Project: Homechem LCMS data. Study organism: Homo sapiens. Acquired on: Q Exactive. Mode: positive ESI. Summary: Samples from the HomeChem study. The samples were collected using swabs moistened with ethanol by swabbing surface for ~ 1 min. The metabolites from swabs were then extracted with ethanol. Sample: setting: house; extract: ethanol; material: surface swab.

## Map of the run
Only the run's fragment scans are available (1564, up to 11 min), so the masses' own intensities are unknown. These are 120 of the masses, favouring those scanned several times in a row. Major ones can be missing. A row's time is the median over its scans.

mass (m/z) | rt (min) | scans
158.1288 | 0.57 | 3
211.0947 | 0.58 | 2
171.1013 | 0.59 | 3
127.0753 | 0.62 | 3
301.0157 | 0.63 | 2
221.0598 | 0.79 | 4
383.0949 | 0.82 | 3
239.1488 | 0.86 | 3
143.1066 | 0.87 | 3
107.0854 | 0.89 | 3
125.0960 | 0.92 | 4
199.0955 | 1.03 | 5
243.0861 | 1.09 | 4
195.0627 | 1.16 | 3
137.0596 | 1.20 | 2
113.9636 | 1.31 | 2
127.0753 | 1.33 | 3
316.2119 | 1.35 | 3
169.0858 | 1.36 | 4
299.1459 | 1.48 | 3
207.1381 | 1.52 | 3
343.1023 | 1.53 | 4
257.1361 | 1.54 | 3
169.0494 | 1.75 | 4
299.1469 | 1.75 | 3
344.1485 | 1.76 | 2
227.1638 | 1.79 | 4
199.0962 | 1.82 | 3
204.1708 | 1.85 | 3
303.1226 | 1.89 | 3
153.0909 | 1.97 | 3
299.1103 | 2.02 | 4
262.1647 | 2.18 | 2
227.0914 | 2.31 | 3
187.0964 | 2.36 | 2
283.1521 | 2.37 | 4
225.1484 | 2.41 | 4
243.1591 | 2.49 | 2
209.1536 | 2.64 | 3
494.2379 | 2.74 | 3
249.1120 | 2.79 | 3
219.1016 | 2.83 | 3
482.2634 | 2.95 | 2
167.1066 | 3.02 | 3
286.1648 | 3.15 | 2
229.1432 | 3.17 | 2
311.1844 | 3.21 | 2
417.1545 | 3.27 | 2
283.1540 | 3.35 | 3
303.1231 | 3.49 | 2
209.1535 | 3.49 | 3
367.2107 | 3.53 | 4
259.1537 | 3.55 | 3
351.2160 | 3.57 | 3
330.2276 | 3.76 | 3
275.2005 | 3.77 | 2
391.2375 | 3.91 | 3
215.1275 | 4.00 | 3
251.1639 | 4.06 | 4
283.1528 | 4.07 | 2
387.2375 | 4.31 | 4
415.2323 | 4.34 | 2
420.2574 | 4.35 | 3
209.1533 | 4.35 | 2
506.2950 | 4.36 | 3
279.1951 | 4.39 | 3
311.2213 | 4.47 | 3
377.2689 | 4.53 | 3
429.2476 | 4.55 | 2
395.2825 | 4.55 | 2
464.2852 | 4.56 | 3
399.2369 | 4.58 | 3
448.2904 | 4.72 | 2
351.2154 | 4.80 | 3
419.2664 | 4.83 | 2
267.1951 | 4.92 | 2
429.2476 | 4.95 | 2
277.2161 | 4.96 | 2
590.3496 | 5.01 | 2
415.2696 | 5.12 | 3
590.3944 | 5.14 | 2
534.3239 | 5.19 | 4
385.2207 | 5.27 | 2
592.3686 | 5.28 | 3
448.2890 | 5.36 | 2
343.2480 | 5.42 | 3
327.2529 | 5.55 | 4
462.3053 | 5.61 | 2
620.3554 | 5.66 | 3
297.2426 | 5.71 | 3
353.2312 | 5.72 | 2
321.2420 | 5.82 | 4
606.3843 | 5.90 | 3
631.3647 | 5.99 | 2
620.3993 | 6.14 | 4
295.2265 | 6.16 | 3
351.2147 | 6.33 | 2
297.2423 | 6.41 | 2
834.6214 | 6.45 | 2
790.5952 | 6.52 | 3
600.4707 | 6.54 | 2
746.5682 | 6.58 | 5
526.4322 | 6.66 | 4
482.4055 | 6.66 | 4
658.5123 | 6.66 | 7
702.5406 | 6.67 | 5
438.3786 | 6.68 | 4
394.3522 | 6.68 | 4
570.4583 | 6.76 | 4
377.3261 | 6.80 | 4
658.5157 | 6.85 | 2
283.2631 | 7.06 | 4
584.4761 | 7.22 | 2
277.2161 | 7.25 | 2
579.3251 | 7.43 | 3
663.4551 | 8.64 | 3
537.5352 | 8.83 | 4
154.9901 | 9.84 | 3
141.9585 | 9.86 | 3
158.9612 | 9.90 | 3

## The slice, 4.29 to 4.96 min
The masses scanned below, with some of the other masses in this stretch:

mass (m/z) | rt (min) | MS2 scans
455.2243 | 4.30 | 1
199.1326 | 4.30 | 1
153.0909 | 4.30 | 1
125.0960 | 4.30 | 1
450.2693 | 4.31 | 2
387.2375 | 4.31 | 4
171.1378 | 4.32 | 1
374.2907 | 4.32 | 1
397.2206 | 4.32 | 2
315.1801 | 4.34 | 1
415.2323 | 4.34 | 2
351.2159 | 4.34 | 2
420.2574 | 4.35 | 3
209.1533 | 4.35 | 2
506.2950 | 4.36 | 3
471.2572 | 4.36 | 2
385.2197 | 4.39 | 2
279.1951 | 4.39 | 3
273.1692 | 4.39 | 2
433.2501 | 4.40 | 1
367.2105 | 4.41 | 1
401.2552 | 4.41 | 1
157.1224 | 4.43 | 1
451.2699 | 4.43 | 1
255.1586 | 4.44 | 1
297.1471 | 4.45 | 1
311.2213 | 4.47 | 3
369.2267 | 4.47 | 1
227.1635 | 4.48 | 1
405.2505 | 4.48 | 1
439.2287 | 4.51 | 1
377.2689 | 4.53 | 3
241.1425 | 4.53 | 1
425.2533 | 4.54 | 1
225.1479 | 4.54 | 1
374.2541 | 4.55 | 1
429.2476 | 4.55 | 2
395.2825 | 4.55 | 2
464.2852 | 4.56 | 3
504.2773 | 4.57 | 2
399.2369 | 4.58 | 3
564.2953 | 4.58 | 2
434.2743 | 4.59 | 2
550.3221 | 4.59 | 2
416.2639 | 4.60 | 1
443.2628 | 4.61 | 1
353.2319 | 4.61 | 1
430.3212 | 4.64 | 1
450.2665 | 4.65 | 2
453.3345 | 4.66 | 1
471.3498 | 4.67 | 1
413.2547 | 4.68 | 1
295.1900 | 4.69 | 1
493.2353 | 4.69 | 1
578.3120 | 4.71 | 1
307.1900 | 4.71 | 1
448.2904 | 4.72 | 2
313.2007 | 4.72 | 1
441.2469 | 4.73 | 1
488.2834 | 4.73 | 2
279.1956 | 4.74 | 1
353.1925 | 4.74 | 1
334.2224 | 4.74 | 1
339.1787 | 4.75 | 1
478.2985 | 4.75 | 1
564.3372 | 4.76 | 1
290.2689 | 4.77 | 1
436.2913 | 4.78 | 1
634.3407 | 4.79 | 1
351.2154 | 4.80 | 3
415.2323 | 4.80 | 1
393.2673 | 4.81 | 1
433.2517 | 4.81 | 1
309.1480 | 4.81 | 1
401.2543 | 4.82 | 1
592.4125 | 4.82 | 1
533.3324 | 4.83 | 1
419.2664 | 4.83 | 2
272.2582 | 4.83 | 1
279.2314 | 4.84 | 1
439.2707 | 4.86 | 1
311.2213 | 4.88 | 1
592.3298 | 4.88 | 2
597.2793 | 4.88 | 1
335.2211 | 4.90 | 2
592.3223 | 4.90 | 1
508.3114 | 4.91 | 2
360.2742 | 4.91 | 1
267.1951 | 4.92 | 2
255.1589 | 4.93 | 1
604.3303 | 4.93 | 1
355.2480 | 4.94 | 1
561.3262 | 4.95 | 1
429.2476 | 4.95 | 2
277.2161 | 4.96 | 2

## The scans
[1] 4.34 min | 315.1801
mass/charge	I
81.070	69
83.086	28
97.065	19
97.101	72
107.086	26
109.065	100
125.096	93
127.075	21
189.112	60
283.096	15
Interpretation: C16H27O6+; most likely C16H26O6 as [M+H]+. No structure assigned. Confidence 0.83.
Peaks: 81.070 C6H9+; 83.086 C6H11+; 97.065 C6H9O+; 97.101 C7H13+; 107.086 C8H11+; 109.065 C7H9O+; 127.075 C7H11O2+ (loss of C9H16O4); 189.112 C9H17O4+ (loss of C7H10O2)

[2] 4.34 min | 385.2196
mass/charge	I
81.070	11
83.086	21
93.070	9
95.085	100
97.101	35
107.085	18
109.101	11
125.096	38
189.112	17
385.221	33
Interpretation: By mass alone: 109.101 C8H13+, 107.085 C8H11+, 97.101 C7H13+, 95.085 C7H11+, 93.070 C7H9+, 83.086 C6H11+, 81.070 C6H9+. Ranked ion formulas (unconfirmed): C18H34NaO7+ 0.18.

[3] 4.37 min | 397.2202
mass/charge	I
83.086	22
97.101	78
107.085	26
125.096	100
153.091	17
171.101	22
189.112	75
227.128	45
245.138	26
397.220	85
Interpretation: Ion formula probably C19H34NaO7+. Another ion of the same compound would help confirm this. Confidence 0.70.
Peaks: 83.086 C6H11+; 97.101 C7H13+; 107.085 C8H11+; 153.091 C9H13O2+; 171.101 C9H15O3+; 189.112 C9H17O4+; 227.128 C12H19O4+ (loss of C7H15NaO3); 245.138 C12H21O5+ (loss of C7H13NaO2); 397.220 precursor

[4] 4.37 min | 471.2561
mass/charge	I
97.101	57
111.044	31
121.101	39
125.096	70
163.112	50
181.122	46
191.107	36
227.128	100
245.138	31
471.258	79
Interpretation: C24H39O9+; most likely C24H38O9 as [M+H]+. No structure assigned. Confidence 0.78.
Peaks: 97.101 C7H13+; 111.044 C6H7O2+; 163.112 C11H15O+; 181.122 C11H17O2+; 191.107 C12H15O2+; 227.128 C12H19O4+; 245.138 C12H21O5+; 471.258 precursor

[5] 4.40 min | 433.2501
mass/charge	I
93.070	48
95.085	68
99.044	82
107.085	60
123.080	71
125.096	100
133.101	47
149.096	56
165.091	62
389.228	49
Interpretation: By mass alone: 149.096 C10H13O+, 133.101 C10H13+, 107.085 C8H11+, 99.044 C5H7O2+, 95.085 C7H11+, 93.070 C7H9+. Ranked ion formulas (unconfirmed): C25H38O4P+ 0.22.

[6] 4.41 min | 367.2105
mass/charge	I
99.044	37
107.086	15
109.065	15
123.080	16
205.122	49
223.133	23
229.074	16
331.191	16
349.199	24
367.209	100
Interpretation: Losses from the precursor: 2 H2O to 331.191. By mass alone: 109.065 C7H9O+, 107.086 C8H11+, 99.044 C5H7O2+.

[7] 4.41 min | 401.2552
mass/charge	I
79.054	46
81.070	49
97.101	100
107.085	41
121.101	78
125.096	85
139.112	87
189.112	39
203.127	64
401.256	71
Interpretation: By mass alone: 139.112 C9H15O+, 107.085 C8H11+, 97.101 C7H13+, 81.070 C6H9+, 79.054 C6H7+. Ranked ion formulas (unconfirmed): C20H38N2O4P+ 0.11.

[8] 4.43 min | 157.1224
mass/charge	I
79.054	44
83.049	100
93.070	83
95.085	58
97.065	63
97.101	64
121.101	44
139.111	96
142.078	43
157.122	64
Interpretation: C9H17O2+; most likely C9H16O2 as [M+H]+. No structure assigned. Confidence 0.99. Likely class: Lactones.
Ranked candidates for C9H16O2 [M+H]+: Delta-nonalactone, CCCCC1CCCC(=O)O1 0.42; -Nonanolactone, CCCCCC1CCC(=O)O1 0.08; 4-Oxononanal, CCCCCC(=O)CCC=O 0.03; none of these 0.47
Peaks: 79.054 C6H7+; 83.049 C5H7O+ (loss of C4H10O); 93.070 C7H9+; 95.085 C7H11+ (loss of C2H6O2); 97.065 C6H9O+ (loss of C3H8O); 97.101 C7H13+ (loss of C2H4O2); 139.111 C9H15O+ (loss of H2O); 157.122 precursor

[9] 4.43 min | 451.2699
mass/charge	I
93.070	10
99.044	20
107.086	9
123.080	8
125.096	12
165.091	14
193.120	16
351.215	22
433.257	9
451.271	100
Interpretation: By mass alone: 107.086 C8H11+, 99.044 C5H7O2+, 93.070 C7H9+.

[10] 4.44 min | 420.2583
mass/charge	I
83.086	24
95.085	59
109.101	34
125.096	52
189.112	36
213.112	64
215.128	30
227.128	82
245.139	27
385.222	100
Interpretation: Ion formula probably C20H38NO8+.
Peaks: 83.086 C6H11+; 95.085 C7H11+; 109.101 C8H13+; 189.112 C9H17O4+; 213.112 C11H17O4+; 215.128 C11H19O4+; 227.128 C12H19O4+ (loss of C8H19NO4); 245.139 C12H21O5+ (loss of C8H17NO3); 385.222 C20H33O7+ (loss of H2O + NH3)

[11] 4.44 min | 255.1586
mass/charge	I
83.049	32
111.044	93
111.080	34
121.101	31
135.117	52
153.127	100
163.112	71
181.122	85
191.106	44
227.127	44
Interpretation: C14H23O4+; most likely C14H22O4 as [M+H]+. No structure assigned. Confidence 0.97.
Ranked candidates for C14H22O4 [M+H]+: ethyl 7-(3-hydroxy-5-oxocyclopenten-1-yl)heptanoate, CCOC(=O)CCCCCCC1=CC(O)CC1=O 0.10; ethyl 7-(2,5-dioxocyclopentyl)heptanoate, CCOC(=O)CCCCCCC1C(=O)CCC1=O 0.10; none of these 0.80
Peaks: 83.049 C5H7O+ (loss of C9H16O3); 111.044 C6H7O2+ (loss of C8H16O2); 111.080 C7H11O+ (loss of C7H12O3); 135.117 C10H15+ (loss of C4H8O4); 153.127 C10H17O+ (loss of C4H6O3); 163.112 C11H15O+ (loss of C3H8O3); 181.122 C11H17O2+ (loss of C3H6O2); 191.106 C12H15O2+; 227.127 C12H19O4+ (loss of C2H4)

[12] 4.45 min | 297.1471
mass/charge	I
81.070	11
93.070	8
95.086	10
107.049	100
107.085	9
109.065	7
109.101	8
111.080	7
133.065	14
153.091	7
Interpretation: Ion formula probably C19H21O3+. Confidence 0.66.
Peaks: 81.070 C6H9+; 93.070 C7H9+; 95.086 C7H11+; 107.049 C7H7O+ (loss of C12H14O2); 107.085 C8H11+ (loss of C11H10O3); 109.065 C7H9O+ (loss of C12H12O2); 109.101 C8H13+ (loss of C11H8O3); 111.080 C7H11O+ (loss of C12H10O2); 133.065 C9H9O+ (loss of C10H12O2); 153.091 C9H13O2+ (loss of C10H8O)

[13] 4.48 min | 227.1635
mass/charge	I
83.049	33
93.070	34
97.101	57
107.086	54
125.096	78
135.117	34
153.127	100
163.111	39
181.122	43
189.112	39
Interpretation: Ion formula C13H23O3+; adduct and structure open. Confidence 1.00.
Peaks: 83.049 C5H7O+ (loss of C8H16O2); 93.070 C7H9+ (loss of C6H14O3); 97.101 C7H13+ (loss of C6H10O3); 107.086 C8H11+ (loss of C5H12O3); 135.117 C10H15+ (loss of C3H8O3); 153.127 C10H17O+ (loss of C3H6O2); 163.111 C11H15O+; 181.122 C11H17O2+ (loss of C2H6O)

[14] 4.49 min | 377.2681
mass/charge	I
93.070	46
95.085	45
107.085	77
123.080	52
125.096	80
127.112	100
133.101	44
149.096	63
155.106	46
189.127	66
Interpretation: Precursor ion composition C23H37O4+; no structure assigned.
Peaks: 93.070 C7H9+; 95.085 C7H11+; 107.085 C8H11+; 127.112 C8H15O+; 133.101 C10H13+; 149.096 C10H13O+; 155.106 C9H15O2+; 189.127 C13H17O+ (loss of C10H20O3)

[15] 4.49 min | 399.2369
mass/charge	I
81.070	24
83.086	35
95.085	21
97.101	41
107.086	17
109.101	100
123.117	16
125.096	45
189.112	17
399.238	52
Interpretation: Ion formula probably C21H35O7+. Another ion of the same compound would help confirm this. Confidence 0.89.
Peaks: 81.070 C6H9+; 83.086 C6H11+; 95.085 C7H11+; 97.101 C7H13+; 107.086 C8H11+; 109.101 C8H13+; 123.117 C9H15+; 189.112 C9H17O4+; 399.238 precursor

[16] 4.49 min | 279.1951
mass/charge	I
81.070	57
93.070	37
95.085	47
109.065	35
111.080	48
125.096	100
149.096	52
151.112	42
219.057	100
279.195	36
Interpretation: Ion formula C17H27O3+; adduct and structure open. Confidence 1.00.
Peaks: 81.070 C6H9+ (loss of C11H18O3); 93.070 C7H9+ (loss of C10H18O3); 95.085 C7H11+ (loss of C10H16O3); 109.065 C7H9O+ (loss of C10H18O2); 111.080 C7H11O+ (loss of C10H16O2); 149.096 C10H13O+ (loss of C7H14O2); 151.112 C10H15O+ (loss of C7H12O2); 279.195 precursor

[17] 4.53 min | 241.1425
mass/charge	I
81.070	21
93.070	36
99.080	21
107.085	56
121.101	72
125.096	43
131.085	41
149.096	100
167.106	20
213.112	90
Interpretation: Ion formula C13H21O4+; adduct and structure open. May be an in-source fragment. Confidence 1.00.
Peaks: 81.070 C6H9+ (loss of C7H12O4); 93.070 C7H9+ (loss of C6H12O4); 99.080 C6H11O+ (loss of C7H10O3); 107.085 C8H11+ (loss of C5H10O4); 131.085 C10H11+; 149.096 C10H13O+ (loss of C3H8O3); 167.106 C10H15O2+ (loss of C3H6O2); 213.112 C11H17O4+ (loss of C2H4)

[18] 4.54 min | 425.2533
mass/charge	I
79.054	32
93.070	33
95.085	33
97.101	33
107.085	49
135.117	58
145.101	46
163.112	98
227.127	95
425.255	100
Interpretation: C23H37O7+; most likely C23H36O7 as [M+H]+. No structure assigned. Confidence 0.77.
Peaks: 79.054 C6H7+; 93.070 C7H9+; 95.085 C7H11+; 97.101 C7H13+; 107.085 C8H11+; 135.117 C10H15+; 145.101 C11H13+; 163.112 C11H15O+; 227.127 C12H19O4+ (loss of C11H18O3); 425.255 precursor

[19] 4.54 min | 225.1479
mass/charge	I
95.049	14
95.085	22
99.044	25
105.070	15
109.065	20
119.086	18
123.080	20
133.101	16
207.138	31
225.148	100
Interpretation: C13H21O3+; most likely C13H20O3 as [M+H]+. No structure assigned. Confidence 0.87.
Peaks: 95.049 C6H7O+ (loss of C7H14O2); 95.085 C7H11+ (loss of C6H10O3); 99.044 C5H7O2+ (loss of C8H14O); 105.070 C8H9+ (loss of C5H12O3); 109.065 C7H9O+ (loss of C6H12O2); 119.086 C9H11+ (loss of C4H10O3); 133.101 C10H13+ (loss of C3H8O3); 207.138 C13H19O2+ (loss of H2O); 225.148 precursor

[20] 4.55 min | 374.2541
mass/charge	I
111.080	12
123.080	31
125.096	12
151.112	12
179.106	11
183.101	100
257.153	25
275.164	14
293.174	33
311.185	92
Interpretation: C19H36NO6+; most likely C19H32O6 as [M+NH4]+. No structure assigned. Confidence 0.92.
Peaks: 111.080 C7H11O+; 151.112 C10H15O+; 179.106 C11H15O2+; 183.101 C10H15O3+ (loss of C9H21NO3); 257.153 C17H21O2+; 275.164 C17H23O3+; 293.174 C17H25O4+; 311.185 C17H27O5+

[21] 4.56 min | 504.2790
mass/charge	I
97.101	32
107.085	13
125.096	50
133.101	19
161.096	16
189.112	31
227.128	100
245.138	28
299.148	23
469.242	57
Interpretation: C24H42NO10+; most likely C24H38O10 as [M+NH4]+. No structure assigned. This scan alone may not settle the call. Confidence 0.84.
Peaks: 97.101 C7H13+; 107.085 C8H11+; 133.101 C10H13+; 161.096 C11H13O+; 189.112 C9H17O4+; 227.128 C12H19O4+; 245.138 C12H21O5+; 299.148 C15H23O6+; 469.242 C24H37O9+ (loss of H2O + NH3)

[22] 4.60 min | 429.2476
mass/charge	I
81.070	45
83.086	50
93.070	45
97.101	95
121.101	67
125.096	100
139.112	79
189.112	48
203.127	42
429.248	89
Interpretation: Ion formula C22H37O8+; adduct and structure open. May be an in-source fragment. Confidence 0.98.
Peaks: 81.070 C6H9+; 83.086 C6H11+; 93.070 C7H9+; 97.101 C7H13+; 139.112 C9H15O+; 189.112 C9H17O4+; 203.127 C10H19O4+; 429.248 precursor

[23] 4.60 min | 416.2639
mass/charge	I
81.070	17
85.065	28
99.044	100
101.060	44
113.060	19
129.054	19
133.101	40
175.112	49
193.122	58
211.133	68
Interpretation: C21H38NO7+; most likely C21H34O7 as [M+NH4]+. No structure assigned. Confidence 0.96.
Peaks: 81.070 C6H9+; 85.065 C5H9O+; 99.044 C5H7O2+; 101.060 C5H9O2+; 113.060 C6H9O2+; 129.054 C6H9O3+; 133.101 C10H13+; 175.112 C12H15O+; 193.122 C12H17O2+; 211.133 C12H19O3+

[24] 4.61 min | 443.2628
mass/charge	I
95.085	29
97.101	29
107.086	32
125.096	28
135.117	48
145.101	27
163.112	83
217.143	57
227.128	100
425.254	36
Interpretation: Ion formula C23H39O8+; adduct and structure open. Confidence 0.98.
Peaks: 95.085 C7H11+; 97.101 C7H13+; 107.086 C8H11+; 135.117 C10H15+; 145.101 C11H13+; 163.112 C11H15O+; 217.143 C11H21O4+; 227.128 C12H19O4+; 425.254 C23H37O7+ (loss of H2O)

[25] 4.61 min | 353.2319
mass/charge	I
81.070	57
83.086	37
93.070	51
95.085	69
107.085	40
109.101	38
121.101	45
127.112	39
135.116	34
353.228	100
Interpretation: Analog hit: FA 18:2;O3 | [M+H-H2O]+ | delta +42.0106 | +C2H2O. Ion formula C20H33O5+. The scaffold is a hypothesis.
Peaks: 81.070 C6H9+; 83.086 C6H11+; 93.070 C7H9+; 95.085 C7H11+; 107.085 C8H11+; 109.101 C8H13+; 135.116 C10H15+; 353.228 precursor

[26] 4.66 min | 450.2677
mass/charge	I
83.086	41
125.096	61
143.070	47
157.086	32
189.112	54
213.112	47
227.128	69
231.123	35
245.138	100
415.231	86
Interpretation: C21H40NO9+; most likely C21H36O9 as [M+NH4]+. No structure assigned. Confidence 0.98.
Peaks: 83.086 C6H11+; 143.070 C7H11O3+; 157.086 C8H13O3+; 189.112 C9H17O4+; 213.112 C11H17O4+; 227.128 C12H19O4+; 231.123 C11H19O5+; 245.138 C12H21O5+; 415.231 C21H35O8+ (loss of H2O + NH3)

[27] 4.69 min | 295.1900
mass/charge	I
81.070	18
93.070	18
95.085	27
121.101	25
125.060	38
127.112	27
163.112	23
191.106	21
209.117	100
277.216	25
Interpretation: C17H27O4+; most likely C17H26O4 as [M+H]+. No structure assigned. Confidence 0.87.
Peaks: 81.070 C6H9+; 93.070 C7H9+; 95.085 C7H11+; 125.060 C7H9O2+ (loss of C10H18O2); 127.112 C8H15O+ (loss of C9H12O3); 163.112 C11H15O+ (loss of C6H12O3); 191.106 C12H15O2+ (loss of C5H12O2); 209.117 C12H17O3+ (loss of C5H10O)

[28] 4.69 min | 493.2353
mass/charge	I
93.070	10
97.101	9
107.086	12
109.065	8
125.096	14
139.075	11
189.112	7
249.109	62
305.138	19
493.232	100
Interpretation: By mass alone: 109.065 C7H9O+, 107.086 C8H11+, 97.101 C7H13+, 93.070 C7H9+.

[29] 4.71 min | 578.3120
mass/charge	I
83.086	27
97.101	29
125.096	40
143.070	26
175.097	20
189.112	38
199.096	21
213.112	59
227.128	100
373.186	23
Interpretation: By mass alone: 143.070 C7H11O3+, 97.101 C7H13+, 83.086 C6H11+.

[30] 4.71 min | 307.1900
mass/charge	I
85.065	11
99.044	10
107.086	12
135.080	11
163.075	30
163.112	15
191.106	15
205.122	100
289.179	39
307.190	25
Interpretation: Ion formula C18H27O4+; adduct and structure open. Confidence 1.00.
Peaks: 85.065 C5H9O+; 99.044 C5H7O2+; 107.086 C8H11+; 163.075 C10H11O2+ (loss of C8H16O2); 163.112 C11H15O+ (loss of C7H12O3); 191.106 C12H15O2+ (loss of C6H12O2); 205.122 C13H17O2+ (loss of C5H10O2); 289.179 C18H25O3+ (loss of H2O); 307.190 precursor

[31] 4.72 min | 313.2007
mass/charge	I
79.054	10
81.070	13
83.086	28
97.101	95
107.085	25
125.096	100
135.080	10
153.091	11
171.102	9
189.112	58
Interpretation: Ion formula probably C17H29O5+. Confidence 0.88.
Peaks: 79.054 C6H7+; 81.070 C6H9+; 83.086 C6H11+; 97.101 C7H13+; 107.085 C8H11+; 153.091 C9H13O2+ (loss of C8H16O3); 171.102 C9H15O3+ (loss of C8H14O2); 189.112 C9H17O4+ (loss of C8H12O)

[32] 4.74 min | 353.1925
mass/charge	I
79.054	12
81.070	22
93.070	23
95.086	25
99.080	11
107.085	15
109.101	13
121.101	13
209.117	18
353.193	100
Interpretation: C17H30NaO6+; most likely C17H30O6 as [M+Na]+. No structure assigned. Another ion of the same compound would help confirm this. Confidence 0.76.
Peaks: 79.054 C6H7+; 81.070 C6H9+; 93.070 C7H9+; 95.086 C7H11+; 99.080 C6H11O+; 107.085 C8H11+; 109.101 C8H13+; 209.117 C12H17O3+; 353.193 precursor

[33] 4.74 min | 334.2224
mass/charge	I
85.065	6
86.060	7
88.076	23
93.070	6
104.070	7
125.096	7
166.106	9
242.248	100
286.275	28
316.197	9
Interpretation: Ion formula probably C16H32NO6+. Another ion of the same compound would help confirm this. Confidence 0.53.
Peaks: 85.065 C5H9O+; 93.070 C7H9+; 166.106 C6H16NO4+ (loss of C10H16O2)

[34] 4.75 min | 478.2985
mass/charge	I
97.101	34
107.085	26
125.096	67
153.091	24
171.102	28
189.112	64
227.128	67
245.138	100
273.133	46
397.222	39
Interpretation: C23H44NO9+; most likely C23H40O9 as [M+NH4]+. No structure assigned. Confidence 0.94. Likely class: Glycerolipids.
Ranked candidates for C23H40O9 [M+NH4]+: CCOC(=O)CCCCCCCC(=O)OCC(O)COC(=O)CCCCCCCC(=O)O (in silico) 0.08; CCOC(=O)CCCCCCCC(=O)OCC(CO)OC(=O)CCCCCCCC(=O)O (in silico) 0.06; CCOC(=O)CCCCCCCC(=O)OC(CO)COC(=O)CCCCCCCC(=O)O (in silico) 0.03; none of these 0.83
Peaks: 97.101 C7H13+; 107.085 C8H11+; 153.091 C9H13O2+; 171.102 C9H15O3+; 189.112 C9H17O4+; 227.128 C12H19O4+; 245.138 C12H21O5+; 273.133 C13H21O6+; 397.222 C21H33O7+

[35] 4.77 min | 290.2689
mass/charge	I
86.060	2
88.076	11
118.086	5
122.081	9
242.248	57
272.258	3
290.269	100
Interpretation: C16H36NO3+; most likely C16H35NO3 as [M+H]+. No structure assigned. Confidence 0.80. Likely class: Organonitrogen compounds.
Ranked candidates for C16H35NO3 [M+H]+: N,N-bis(2-hydroxyethyl)dodecan-1-amine oxide, CCCCCCCCCCCC[N+]([O-])(CCO)CCO 0.46; none of these 0.54
Peaks: 88.076 C4H10NO+; 118.086 C5H12NO2+ (loss of C11H24O); 122.081 C4H12NO3+ (loss of C12H24); 242.248 C15H32NO+ (loss of CH4O2); 272.258 C16H34NO2+ (loss of H2O); 290.269 precursor

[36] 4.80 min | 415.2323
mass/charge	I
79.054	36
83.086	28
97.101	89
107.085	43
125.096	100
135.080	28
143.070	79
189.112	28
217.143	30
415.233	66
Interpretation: Ion formula probably C21H35O8+. Confidence 0.58.
Peaks: 79.054 C6H7+; 83.086 C6H11+; 97.101 C7H13+; 107.085 C8H11+; 143.070 C7H11O3+; 189.112 C9H17O4+; 217.143 C11H21O4+ (loss of C10H14O4); 415.233 precursor

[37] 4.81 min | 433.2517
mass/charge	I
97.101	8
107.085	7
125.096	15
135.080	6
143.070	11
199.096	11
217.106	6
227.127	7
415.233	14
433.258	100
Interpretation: By mass alone: 143.070 C7H11O3+, 107.085 C8H11+, 97.101 C7H13+.

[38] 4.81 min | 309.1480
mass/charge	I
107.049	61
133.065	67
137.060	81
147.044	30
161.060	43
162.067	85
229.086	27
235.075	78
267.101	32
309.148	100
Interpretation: Ion formula C20H21O3+; adduct and structure open. Confidence 0.98.
Peaks: 107.049 C7H7O+; 133.065 C9H9O+ (loss of C11H12O2); 137.060 C8H9O2+ (loss of C12H12O); 147.044 C9H7O2+ (loss of C11H14O); 161.060 C10H9O2+ (loss of C10H12O); 162.067 C10H10O2+•; 229.086 C14H13O3+ (loss of C6H8); 235.075 C16H11O2+ (loss of C4H10O); 267.101 C17H15O3+ (loss of C3H6); 309.148 precursor

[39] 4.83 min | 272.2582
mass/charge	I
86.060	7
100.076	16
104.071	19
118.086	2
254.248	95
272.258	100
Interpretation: C16H34NO2+; most likely C16H33NO2 as [M+H]+. No structure assigned. Confidence 0.79.
Ranked candidates for C16H33NO2 [M+H]+: CCCCCCCCCCCCN1CCOC(O)C1 (in silico) 0.11; none of these 0.89
Peaks: 86.060 C4H8NO+ (loss of C12H26O); 100.076 C5H10NO+ (loss of C11H24O); 104.071 C4H10NO2+ (loss of C12H24); 254.248 C16H32NO+ (loss of H2O); 272.258 precursor

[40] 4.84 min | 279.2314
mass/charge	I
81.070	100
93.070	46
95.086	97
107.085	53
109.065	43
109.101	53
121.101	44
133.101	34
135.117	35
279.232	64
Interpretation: Ion formula C18H31O2+; adduct and structure open. Confidence 1.00.
Peaks: 81.070 C6H9+ (loss of C12H22O2); 93.070 C7H9+ (loss of C11H22O2); 95.086 C7H11+ (loss of C11H20O2); 107.085 C8H11+ (loss of C10H20O2); 109.065 C7H9O+ (loss of C11H22O); 109.101 C8H13+ (loss of C10H18O2); 133.101 C10H13+ (loss of C8H18O2); 135.117 C10H15+ (loss of C8H16O2); 279.232 precursor

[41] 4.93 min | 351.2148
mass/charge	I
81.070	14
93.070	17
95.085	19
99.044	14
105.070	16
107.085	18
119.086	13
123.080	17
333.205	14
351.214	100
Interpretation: C20H31O5+; most likely C20H30O5 as [M+H]+. No structure assigned. Confidence 0.77.
Peaks: 81.070 C6H9+; 93.070 C7H9+; 95.085 C7H11+; 99.044 C5H7O2+; 105.070 C8H9+; 107.085 C8H11+; 119.086 C9H11+; 333.205 C20H29O4+ (loss of H2O); 351.214 precursor

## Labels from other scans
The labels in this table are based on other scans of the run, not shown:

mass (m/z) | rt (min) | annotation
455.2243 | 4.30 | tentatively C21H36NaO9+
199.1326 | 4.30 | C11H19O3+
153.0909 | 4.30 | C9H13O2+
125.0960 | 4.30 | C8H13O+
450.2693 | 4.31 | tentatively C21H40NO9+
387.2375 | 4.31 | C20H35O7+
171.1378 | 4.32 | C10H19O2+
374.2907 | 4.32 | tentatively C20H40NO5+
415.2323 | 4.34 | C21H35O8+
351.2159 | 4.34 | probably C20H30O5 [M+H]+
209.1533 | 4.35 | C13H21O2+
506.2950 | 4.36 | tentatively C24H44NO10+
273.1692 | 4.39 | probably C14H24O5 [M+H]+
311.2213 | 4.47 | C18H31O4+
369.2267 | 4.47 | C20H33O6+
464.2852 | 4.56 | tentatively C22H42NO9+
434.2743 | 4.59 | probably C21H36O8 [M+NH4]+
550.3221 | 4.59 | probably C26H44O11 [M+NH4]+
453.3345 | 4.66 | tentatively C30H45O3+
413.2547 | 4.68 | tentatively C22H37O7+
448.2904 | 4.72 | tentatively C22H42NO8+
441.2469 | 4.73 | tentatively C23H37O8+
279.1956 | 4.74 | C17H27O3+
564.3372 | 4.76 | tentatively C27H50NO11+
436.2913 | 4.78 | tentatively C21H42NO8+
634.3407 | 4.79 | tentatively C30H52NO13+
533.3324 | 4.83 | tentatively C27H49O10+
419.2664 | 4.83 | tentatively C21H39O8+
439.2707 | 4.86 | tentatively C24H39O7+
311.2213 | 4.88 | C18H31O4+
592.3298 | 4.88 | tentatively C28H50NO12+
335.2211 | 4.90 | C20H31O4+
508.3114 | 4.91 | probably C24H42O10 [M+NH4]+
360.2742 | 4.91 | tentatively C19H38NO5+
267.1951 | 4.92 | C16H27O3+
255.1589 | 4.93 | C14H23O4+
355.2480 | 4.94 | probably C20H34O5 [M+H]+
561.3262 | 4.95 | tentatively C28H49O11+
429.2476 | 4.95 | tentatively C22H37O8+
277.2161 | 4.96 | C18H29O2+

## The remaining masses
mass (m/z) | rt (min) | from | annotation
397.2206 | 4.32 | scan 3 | tentatively C19H34NaO7+
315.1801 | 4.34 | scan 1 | probably C16H26O6 [M+H]+
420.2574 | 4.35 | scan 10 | tentatively C20H38NO8+
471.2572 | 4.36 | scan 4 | probably C24H38O9 [M+H]+
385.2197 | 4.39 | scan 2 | unknown
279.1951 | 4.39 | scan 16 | C17H27O3+
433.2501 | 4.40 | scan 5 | unknown
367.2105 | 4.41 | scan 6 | unknown
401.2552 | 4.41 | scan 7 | unknown
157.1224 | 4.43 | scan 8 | probably C9H16O2 [M+H]+
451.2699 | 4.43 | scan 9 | unknown
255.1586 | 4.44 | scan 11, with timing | probably [M+H-H2O]+ of the molecule that gives 273.1692 (C14H24O5)
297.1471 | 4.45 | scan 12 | tentatively C19H21O3+
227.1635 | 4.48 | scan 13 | C13H23O3+
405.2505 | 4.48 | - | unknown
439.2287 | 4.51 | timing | probably [M+Na]+ of the molecule that gives 434.2743 (C21H36O8)
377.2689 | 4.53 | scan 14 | C23H37O4+
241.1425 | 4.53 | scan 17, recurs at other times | C13H21O4+ (perhaps background, or a peak's tail)
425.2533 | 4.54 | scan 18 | probably C23H36O7 [M+H]+
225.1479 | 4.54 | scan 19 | probably C13H20O3 [M+H]+
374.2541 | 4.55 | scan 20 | probably C19H32O6 [M+NH4]+
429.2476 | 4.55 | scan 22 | C22H37O8+
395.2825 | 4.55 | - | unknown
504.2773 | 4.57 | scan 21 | probably C24H38O10 [M+NH4]+
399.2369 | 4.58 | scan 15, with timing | probably [M+H-H2O]+ of the molecule that gives 434.2743 (C21H36O8)
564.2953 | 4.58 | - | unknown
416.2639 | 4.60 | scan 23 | probably C21H34O7 [M+NH4]+
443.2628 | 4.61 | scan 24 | C23H39O8+
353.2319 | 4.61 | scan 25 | C20H33O5+
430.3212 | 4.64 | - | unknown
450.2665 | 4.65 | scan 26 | probably C21H36O9 [M+NH4]+
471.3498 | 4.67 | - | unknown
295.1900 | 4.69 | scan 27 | probably C17H26O4 [M+H]+
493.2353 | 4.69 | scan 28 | unknown
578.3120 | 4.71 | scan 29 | unknown
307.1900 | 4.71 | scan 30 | C18H27O4+
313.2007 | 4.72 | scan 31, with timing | probably [M+H-H2O]+ of the molecule that gives 353.1925 (C17H30O6)
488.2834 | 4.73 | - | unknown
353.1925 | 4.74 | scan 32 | probably C17H30O6 [M+Na]+
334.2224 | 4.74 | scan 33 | tentatively C16H32NO6+
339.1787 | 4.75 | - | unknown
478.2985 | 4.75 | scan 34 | probably C23H40O9 [M+NH4]+
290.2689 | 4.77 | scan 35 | probably C16H35NO3 [M+H]+
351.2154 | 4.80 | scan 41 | probably C20H30O5 [M+H]+
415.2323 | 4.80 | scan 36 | tentatively C21H35O8+
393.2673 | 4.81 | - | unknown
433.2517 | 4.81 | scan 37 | unknown
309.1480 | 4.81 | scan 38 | C20H21O3+
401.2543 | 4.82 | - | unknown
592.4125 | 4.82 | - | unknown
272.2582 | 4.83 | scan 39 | probably C16H33NO2 [M+H]+
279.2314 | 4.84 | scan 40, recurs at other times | C18H31O2+ (perhaps background, or a peak's tail)
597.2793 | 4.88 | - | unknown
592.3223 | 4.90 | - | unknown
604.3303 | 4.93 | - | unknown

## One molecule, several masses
- At 4.39 min, 2 masses probably come from one molecule, C14H24O5: 273.1692 [M+H]+ and 255.1586 [M+H-H2O]+.
- At 4.59 min, 3 masses probably come from one molecule, C21H36O8: 434.2743 [M+NH4]+, 439.2287 [M+Na]+ and 399.2369 [M+H-H2O]+.
- At 4.74 min, 2 masses probably come from one molecule, C17H30O6: 353.1925 [M+Na]+ and 313.2007 [M+H-H2O]+.